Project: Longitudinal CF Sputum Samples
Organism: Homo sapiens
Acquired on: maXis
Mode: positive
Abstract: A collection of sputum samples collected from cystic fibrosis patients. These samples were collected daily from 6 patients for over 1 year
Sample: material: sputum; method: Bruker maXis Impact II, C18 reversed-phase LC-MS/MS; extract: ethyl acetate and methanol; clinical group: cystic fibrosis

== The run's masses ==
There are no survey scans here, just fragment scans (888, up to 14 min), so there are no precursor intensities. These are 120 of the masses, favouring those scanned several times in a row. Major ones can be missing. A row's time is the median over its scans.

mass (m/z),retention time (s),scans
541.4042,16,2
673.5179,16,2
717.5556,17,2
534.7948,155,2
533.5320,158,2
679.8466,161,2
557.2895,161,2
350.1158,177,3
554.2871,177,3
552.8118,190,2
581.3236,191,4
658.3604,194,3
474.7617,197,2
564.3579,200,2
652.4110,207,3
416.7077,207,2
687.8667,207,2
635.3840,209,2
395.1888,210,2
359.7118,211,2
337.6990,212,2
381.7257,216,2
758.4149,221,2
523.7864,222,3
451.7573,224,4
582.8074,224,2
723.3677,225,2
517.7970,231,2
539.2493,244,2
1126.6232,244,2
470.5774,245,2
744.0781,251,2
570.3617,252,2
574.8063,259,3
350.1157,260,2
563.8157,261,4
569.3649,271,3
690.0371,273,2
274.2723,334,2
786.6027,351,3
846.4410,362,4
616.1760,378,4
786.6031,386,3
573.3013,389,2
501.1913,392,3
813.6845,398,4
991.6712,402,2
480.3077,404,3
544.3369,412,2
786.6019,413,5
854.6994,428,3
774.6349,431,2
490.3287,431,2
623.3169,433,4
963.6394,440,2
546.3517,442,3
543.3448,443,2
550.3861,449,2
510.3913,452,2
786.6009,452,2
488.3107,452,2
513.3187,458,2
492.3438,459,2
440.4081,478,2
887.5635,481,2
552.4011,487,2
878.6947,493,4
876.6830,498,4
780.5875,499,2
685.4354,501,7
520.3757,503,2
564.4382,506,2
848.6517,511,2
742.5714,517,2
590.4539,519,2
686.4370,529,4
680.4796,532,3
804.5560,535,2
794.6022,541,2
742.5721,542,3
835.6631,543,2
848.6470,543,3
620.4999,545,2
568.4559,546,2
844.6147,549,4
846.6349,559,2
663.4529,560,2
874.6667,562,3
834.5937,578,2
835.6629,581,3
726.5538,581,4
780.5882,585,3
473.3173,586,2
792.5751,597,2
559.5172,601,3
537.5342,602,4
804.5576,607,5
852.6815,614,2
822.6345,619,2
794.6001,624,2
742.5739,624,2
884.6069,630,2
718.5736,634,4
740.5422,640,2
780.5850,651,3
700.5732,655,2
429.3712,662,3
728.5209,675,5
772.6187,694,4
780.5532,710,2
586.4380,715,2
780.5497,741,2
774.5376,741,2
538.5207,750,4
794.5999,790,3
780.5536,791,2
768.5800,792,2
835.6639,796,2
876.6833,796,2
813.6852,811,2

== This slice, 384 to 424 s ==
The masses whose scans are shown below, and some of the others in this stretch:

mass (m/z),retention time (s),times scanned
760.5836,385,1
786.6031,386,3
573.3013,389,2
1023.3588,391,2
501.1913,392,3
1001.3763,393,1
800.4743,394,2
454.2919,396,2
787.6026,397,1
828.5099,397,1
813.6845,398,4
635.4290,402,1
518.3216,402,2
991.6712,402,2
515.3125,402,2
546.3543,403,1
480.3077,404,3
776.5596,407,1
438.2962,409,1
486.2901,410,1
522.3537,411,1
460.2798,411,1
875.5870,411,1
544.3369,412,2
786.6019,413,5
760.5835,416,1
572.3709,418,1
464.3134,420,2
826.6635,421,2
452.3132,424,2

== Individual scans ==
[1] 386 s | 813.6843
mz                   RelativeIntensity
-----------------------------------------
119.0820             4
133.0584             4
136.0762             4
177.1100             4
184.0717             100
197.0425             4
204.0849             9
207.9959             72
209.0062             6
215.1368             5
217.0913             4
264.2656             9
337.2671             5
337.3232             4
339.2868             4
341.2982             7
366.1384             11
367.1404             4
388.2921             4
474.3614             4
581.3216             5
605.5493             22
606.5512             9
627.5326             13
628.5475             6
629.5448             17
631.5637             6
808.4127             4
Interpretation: SM 42:2;O2, C47H93N2O6P, [M+H]+; sphingomyelin by its class-specific fragments. Sum composition; the individual chains are not resolved.
Fragment ions:
- 136.0762 C8H10NO+
- 215.1368 C10H19N2O3+
- 264.2656 C18H34N+

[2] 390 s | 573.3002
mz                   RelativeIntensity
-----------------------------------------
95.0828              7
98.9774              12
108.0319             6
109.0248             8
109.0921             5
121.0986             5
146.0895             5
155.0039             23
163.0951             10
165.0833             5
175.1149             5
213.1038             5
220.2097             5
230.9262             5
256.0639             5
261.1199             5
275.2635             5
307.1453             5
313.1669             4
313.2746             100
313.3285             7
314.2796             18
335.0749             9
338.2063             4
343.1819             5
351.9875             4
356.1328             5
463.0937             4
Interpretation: A weak lead: LPI 16:0, C25H49O12P, [M+H]+. This scan alone may not settle the call.
Fragment ions:
- 163.0951 C7H15O4+
- 313.2746 C19H37O3+
- 335.0749 C9H20O11P+

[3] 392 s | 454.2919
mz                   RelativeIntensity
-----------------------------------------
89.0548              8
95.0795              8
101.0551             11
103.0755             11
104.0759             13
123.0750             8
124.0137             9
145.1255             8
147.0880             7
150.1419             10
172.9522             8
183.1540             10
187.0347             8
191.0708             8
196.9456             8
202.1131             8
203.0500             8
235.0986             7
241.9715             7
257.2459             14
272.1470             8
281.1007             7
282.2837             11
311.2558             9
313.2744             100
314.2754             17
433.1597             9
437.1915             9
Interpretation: Fragments are those of a lysophosphatidylethanolamine. Mass fits LPE 16:0, C21H44NO7P, as [M+H]+. The spectrum gives chain length, not branching or attachment site.
Fragment ions:
- 103.0755 C5H11O2+
- 187.0347 C4H12O6P+
- 191.0708 C11H11O3+
- 257.2459 C16H33O2+
- 311.2558 C19H35O3+
- 313.2744 C19H37O3+

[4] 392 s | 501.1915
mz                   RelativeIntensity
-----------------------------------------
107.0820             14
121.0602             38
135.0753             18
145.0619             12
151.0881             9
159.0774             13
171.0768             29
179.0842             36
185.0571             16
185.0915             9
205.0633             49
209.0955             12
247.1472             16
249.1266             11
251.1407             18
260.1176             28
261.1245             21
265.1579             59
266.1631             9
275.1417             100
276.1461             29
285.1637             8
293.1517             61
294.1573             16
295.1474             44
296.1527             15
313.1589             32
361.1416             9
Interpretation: Fluticasone propionate, C25H31F3O5S, [M+H]+, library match (level 2). SMILES C12(C)CC(O)C3(F)C(CC(F)C4=CC(=O)C=CC43C)C1CC(C)C2(OC(=O)CC)C(=O)SCF. (Steroids and steroid derivatives).
Fragment ions:
- 179.0842 C14H11+
- 185.0571 C10H8F3+
- 205.0633 C15H9O+
- 251.1407 C18H19O+
- 261.1245 C19H17O+

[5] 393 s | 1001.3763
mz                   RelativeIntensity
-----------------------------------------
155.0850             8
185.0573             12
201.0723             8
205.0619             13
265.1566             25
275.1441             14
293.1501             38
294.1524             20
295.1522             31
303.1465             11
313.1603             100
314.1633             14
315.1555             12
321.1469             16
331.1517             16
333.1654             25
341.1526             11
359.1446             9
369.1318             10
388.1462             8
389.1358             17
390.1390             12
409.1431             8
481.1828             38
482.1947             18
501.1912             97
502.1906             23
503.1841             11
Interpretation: Elutes with scan 4, and the two masses fit one molecule, C25H31F3O5S, as [M+H]+ there and [2M+H]+ here. So this ion is probably C50H63F6O10S2+.
Fragment ions:
- 185.0573 C10H8F3+
- 265.1566 C19H21O+

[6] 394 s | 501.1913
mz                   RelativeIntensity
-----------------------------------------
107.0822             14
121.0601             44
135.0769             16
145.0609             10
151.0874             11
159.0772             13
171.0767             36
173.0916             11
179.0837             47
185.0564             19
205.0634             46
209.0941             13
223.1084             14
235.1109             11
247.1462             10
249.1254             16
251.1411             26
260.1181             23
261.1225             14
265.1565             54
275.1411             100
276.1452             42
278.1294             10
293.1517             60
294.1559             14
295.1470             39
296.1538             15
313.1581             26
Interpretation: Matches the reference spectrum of Fluticasone propionate. Formula C25H31F3O5S, ion [M+H]+, structure CCC(=O)OC1(C(=O)SCF)C(C)CC2C3CC(F)C4=CC(=O)C=CC4(C)C3(F)C(O)CC21C. Class: Steroids and steroid derivatives.
Fragment ions:
- 179.0837 C14H11+
- 185.0564 C10H8F3+
- 205.0634 C15H9O+
- 209.0941 C15H13O+
- 247.1462 C19H19+
- 249.1254 C18H17O+
- 251.1411 C18H19O+
- 265.1565 C19H21O+

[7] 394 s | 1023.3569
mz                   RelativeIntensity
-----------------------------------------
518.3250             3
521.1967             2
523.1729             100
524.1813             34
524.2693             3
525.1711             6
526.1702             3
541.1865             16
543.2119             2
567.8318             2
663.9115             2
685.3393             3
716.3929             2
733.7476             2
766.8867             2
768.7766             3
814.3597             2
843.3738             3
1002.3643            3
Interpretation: Comes out with scan 4, and together they fit one molecule, C25H31F3O5S, as [M+H]+ there and [2M+Na]+ here. That would make the ion C50H62F6NaO10S2+.

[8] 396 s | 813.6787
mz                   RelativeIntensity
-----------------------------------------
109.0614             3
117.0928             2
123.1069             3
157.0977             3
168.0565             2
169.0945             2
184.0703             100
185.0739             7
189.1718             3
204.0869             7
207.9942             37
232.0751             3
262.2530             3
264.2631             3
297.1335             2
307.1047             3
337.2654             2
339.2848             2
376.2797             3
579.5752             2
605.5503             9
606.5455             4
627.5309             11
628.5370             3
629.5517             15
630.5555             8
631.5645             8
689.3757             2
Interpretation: Ion formula C47H94N2O6P+; adduct and structure open.

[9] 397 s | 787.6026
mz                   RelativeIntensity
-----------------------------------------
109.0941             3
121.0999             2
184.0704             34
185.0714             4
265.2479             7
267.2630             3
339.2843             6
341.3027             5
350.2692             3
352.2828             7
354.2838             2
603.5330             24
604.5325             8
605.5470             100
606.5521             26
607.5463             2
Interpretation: Best ion formula, uncertain: C44H85NO8P+. The selected precursor is its M+1 isotope peak.

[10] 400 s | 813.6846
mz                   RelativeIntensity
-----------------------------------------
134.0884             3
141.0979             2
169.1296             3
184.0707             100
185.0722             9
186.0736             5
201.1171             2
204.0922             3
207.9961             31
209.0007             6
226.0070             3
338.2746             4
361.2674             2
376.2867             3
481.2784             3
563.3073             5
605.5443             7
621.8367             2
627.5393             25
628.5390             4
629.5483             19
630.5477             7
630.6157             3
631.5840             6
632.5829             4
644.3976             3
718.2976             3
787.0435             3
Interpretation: [M+H]+ of SM 42:2;O2, C47H93N2O6P (rule-based lipid annotation).
Fragment ions:
- 628.5390 C37H75NO4P+

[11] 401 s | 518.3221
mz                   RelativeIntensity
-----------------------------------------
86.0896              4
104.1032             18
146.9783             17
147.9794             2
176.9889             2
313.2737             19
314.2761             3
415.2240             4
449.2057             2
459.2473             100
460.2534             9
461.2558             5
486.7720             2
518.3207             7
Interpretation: Probably LPC 16:0, C24H50NO7P, as [M+Na]+.
Fragment ions:
- 313.2737 C19H37O3+
- 459.2473 C21H41NaO7P+ (loss of C3H9N)
- 518.3207 precursor

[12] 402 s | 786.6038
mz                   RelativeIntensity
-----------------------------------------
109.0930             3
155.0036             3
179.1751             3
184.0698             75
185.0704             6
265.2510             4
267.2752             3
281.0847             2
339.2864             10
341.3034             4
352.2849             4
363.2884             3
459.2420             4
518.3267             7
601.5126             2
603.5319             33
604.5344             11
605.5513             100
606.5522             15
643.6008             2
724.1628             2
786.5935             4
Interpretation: Ion formula C44H85NO8P+; adduct and structure open. Class: Glycerophospholipids.
Fragment ions:
- 265.2510 C18H33O+
- 339.2864 C21H39O3+
- 352.2849 C21H38NO3+
- 518.3267 C26H49NO7P+
- 603.5319 C39H71O4+
- 605.5513 C39H73O4+
- 786.5935 precursor

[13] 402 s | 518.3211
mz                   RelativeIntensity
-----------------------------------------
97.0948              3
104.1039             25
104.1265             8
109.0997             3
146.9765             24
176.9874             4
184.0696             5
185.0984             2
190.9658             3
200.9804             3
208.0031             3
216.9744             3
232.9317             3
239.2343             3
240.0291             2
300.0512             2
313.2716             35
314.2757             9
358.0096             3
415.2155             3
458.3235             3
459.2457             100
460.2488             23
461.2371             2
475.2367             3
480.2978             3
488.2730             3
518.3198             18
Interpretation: Lipid LPC 16:0 (C24H50NO7P, [M+Na]+); chains and positions are not fixed.
Fragment ions:
- 313.2716 C19H37O3+
- 459.2457 C21H41NaO7P+ (loss of C3H9N)
- 518.3198 precursor

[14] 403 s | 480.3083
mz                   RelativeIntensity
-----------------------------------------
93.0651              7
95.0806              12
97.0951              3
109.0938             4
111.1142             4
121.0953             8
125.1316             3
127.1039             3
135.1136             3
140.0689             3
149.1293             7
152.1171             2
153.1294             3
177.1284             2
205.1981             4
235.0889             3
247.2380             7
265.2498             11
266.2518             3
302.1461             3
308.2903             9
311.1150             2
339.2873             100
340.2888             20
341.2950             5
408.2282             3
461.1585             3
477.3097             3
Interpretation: lysophosphatidylethanolamine; LPE 18:1; C23H46NO7P; [M+H]+.
Fragment ions:
- 265.2498 C18H33O+
- 339.2873 C21H39O3+

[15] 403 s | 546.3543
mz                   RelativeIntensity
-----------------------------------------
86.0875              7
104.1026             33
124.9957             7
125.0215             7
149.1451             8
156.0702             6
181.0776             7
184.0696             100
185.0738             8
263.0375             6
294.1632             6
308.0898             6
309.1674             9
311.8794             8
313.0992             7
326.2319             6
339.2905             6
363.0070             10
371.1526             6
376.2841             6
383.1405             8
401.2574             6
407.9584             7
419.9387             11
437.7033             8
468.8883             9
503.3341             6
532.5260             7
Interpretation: Ion formula C28H53NO7P+; adduct and structure open.

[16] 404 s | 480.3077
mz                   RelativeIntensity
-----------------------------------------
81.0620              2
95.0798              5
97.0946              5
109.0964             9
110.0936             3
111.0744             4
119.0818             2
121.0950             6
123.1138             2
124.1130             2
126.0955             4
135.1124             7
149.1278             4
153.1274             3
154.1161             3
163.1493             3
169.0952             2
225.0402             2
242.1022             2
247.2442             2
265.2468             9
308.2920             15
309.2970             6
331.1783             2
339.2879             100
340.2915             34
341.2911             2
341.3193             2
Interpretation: Level 3: LPE 18:1 | C23H46NO7P | [M+H]+.
Fragment ions:
- 308.2920 C20H38NO+
- 339.2879 C21H39O3+

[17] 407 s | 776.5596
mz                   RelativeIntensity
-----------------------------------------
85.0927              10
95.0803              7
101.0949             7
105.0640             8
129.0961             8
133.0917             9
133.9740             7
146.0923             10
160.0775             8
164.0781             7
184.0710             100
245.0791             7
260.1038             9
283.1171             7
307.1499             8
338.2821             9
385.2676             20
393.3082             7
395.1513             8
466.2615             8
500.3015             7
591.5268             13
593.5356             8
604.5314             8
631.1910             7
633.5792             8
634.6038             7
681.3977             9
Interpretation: Best ion formula, uncertain: C45H79NO7P+.
Fragment ions:
- 101.0949 C6H13O+
- 260.1038 C11H19NO4P+
- 307.1499 C24H19+
- 604.5314 C38H70NO4+
- 633.5792 C41H77O4+

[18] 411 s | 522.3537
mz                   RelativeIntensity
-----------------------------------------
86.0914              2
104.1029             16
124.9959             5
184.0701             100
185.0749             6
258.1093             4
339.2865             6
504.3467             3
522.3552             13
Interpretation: Ion formula C26H53NO7P+; adduct and structure open. This scan alone may not settle the call.

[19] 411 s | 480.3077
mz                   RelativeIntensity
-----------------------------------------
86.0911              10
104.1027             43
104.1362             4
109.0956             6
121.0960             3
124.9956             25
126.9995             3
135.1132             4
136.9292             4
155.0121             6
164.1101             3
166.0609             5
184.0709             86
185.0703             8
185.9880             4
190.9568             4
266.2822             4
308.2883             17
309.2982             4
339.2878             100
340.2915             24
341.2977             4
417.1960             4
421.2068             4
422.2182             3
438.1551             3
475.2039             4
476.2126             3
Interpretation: Ion formula C23H47NO7P+; adduct and structure open. Class: Glycerophospholipids. This scan alone may not settle the call.
Fragment ions:
- 166.0609 C5H13NO3P+
- 266.2822 C18H36N+
- 339.2878 C21H39O3+

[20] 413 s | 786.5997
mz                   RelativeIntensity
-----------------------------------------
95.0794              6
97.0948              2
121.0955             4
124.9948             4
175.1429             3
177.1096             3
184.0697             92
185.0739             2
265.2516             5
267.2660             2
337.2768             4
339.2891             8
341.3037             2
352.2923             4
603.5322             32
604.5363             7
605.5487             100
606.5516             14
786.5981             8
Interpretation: Ion formula C44H85NO8P+; adduct and structure open. Class: Glycerophospholipids.
Fragment ions:
- 265.2516 C18H33O+
- 339.2891 C21H39O3+
- 603.5322 C39H71O4+
- 605.5487 C39H73O4+
- 786.5981 precursor

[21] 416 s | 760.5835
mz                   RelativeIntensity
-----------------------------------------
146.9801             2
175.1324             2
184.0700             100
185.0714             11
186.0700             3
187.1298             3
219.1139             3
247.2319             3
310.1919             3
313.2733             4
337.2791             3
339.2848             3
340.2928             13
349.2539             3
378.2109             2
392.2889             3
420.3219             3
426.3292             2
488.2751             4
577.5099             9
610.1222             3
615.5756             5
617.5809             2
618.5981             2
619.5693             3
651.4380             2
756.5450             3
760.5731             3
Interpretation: Ion formula C42H83NO8P+; adduct and structure open.

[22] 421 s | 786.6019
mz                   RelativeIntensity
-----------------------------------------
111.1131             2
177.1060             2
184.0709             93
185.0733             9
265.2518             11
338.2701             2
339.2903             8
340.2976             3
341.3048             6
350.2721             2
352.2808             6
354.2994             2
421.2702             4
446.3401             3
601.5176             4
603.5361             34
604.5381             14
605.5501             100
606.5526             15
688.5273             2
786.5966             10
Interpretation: [M+H]+ of PC 36:2, C44H84NO8P (rule-based lipid annotation).
Fragment ions:
- 265.2518 C18H33O+
- 339.2903 C21H39O3+
- 341.3048 C21H41O3+
- 352.2808 C21H38NO3+
- 603.5361 C39H71O4+
- 605.5501 C39H73O4+
- 786.5966 precursor

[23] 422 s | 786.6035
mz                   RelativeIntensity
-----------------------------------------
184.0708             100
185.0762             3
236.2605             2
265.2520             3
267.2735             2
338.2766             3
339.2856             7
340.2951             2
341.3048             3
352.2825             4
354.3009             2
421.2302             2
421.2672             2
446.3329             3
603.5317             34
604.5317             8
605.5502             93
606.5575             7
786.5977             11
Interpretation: Lipid: PC 36:2 (C44H84NO8P, [M+H]+). Only the total of carbons and double bonds is known.
Fragment ions:
- 339.2856 C21H39O3+
- 352.2825 C21H38NO3+
- 603.5317 C39H71O4+
- 604.5317 C38H70NO4+
- 605.5502 C39H73O4+
- 786.5977 precursor

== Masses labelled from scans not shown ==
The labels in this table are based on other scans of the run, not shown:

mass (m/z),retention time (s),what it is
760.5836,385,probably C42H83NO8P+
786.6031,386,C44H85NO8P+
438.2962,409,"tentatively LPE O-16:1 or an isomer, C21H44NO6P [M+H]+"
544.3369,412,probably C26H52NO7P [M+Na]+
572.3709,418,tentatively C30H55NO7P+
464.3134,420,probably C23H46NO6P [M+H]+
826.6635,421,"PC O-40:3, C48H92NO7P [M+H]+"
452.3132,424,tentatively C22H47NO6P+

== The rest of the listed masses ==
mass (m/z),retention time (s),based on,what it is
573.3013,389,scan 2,"tentatively LPI 16:0, C25H49O12P [M+H]+"
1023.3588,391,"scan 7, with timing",probably [2M+Na]+ of the molecule that gives 501.1913 (putatively Fluticasone propionate)
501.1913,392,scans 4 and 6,"putatively Fluticasone propionate, C25H31F3O5S [M+H]+"
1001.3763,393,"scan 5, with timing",probably [2M+H]+ of the molecule that gives 501.1913 (putatively Fluticasone propionate)
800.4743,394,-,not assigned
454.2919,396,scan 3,"LPE 16:0, C21H44NO7P [M+H]+"
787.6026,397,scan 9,perhaps an isotope peak of C44H85NO8P+
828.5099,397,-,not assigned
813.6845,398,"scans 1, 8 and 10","SM 42:2;O2, C47H93N2O6P [M+H]+"
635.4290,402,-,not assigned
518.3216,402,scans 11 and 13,"likely LPC 16:0, C24H50NO7P [M+Na]+"
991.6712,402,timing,probably [2M+H]+ of the molecule that gives 518.3216 (likely LPC 16:0)
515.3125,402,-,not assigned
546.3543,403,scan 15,probably C28H53NO7P+
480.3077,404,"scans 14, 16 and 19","LPE 18:1, C23H46NO7P [M+H]+"
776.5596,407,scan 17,tentatively C45H79NO7P+
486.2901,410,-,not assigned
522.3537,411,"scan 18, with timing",probably [M+H]+ of the molecule that gives 544.3369 (C26H52NO7P)
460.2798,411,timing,probably [M+Na]+ of the molecule that gives 438.2962 (tentatively LPE O-16:1 or an isomer)
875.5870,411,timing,probably [2M+H]+ of the molecule that gives 438.2962 (tentatively LPE O-16:1 or an isomer)
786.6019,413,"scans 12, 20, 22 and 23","PC 36:2, C44H84NO8P [M+H]+"
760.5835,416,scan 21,probably C42H83NO8P+

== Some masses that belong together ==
- At 392 s, 3 masses probably come from one molecule, putatively Fluticasone propionate (C25H31F3O5S): 501.1913 [M+H]+, 1001.3763 [2M+H]+ and 1023.3588 [2M+Na]+.
- At 402 s, 2 masses probably come from one molecule, likely LPC 16:0 (C24H50NO7P): 518.3216 [M+Na]+ and 991.6712 [2M+H]+.
- At 409 s, 3 masses probably come from one molecule, tentatively LPE O-16:1 or an isomer (C21H44NO6P): 438.2962 [M+H]+, 460.2798 [M+Na]+ and 875.5870 [2M+H]+.
- At 412 s, 2 masses probably come from one molecule, C26H52NO7P: 544.3369 [M+Na]+ and 522.3537 [M+H]+.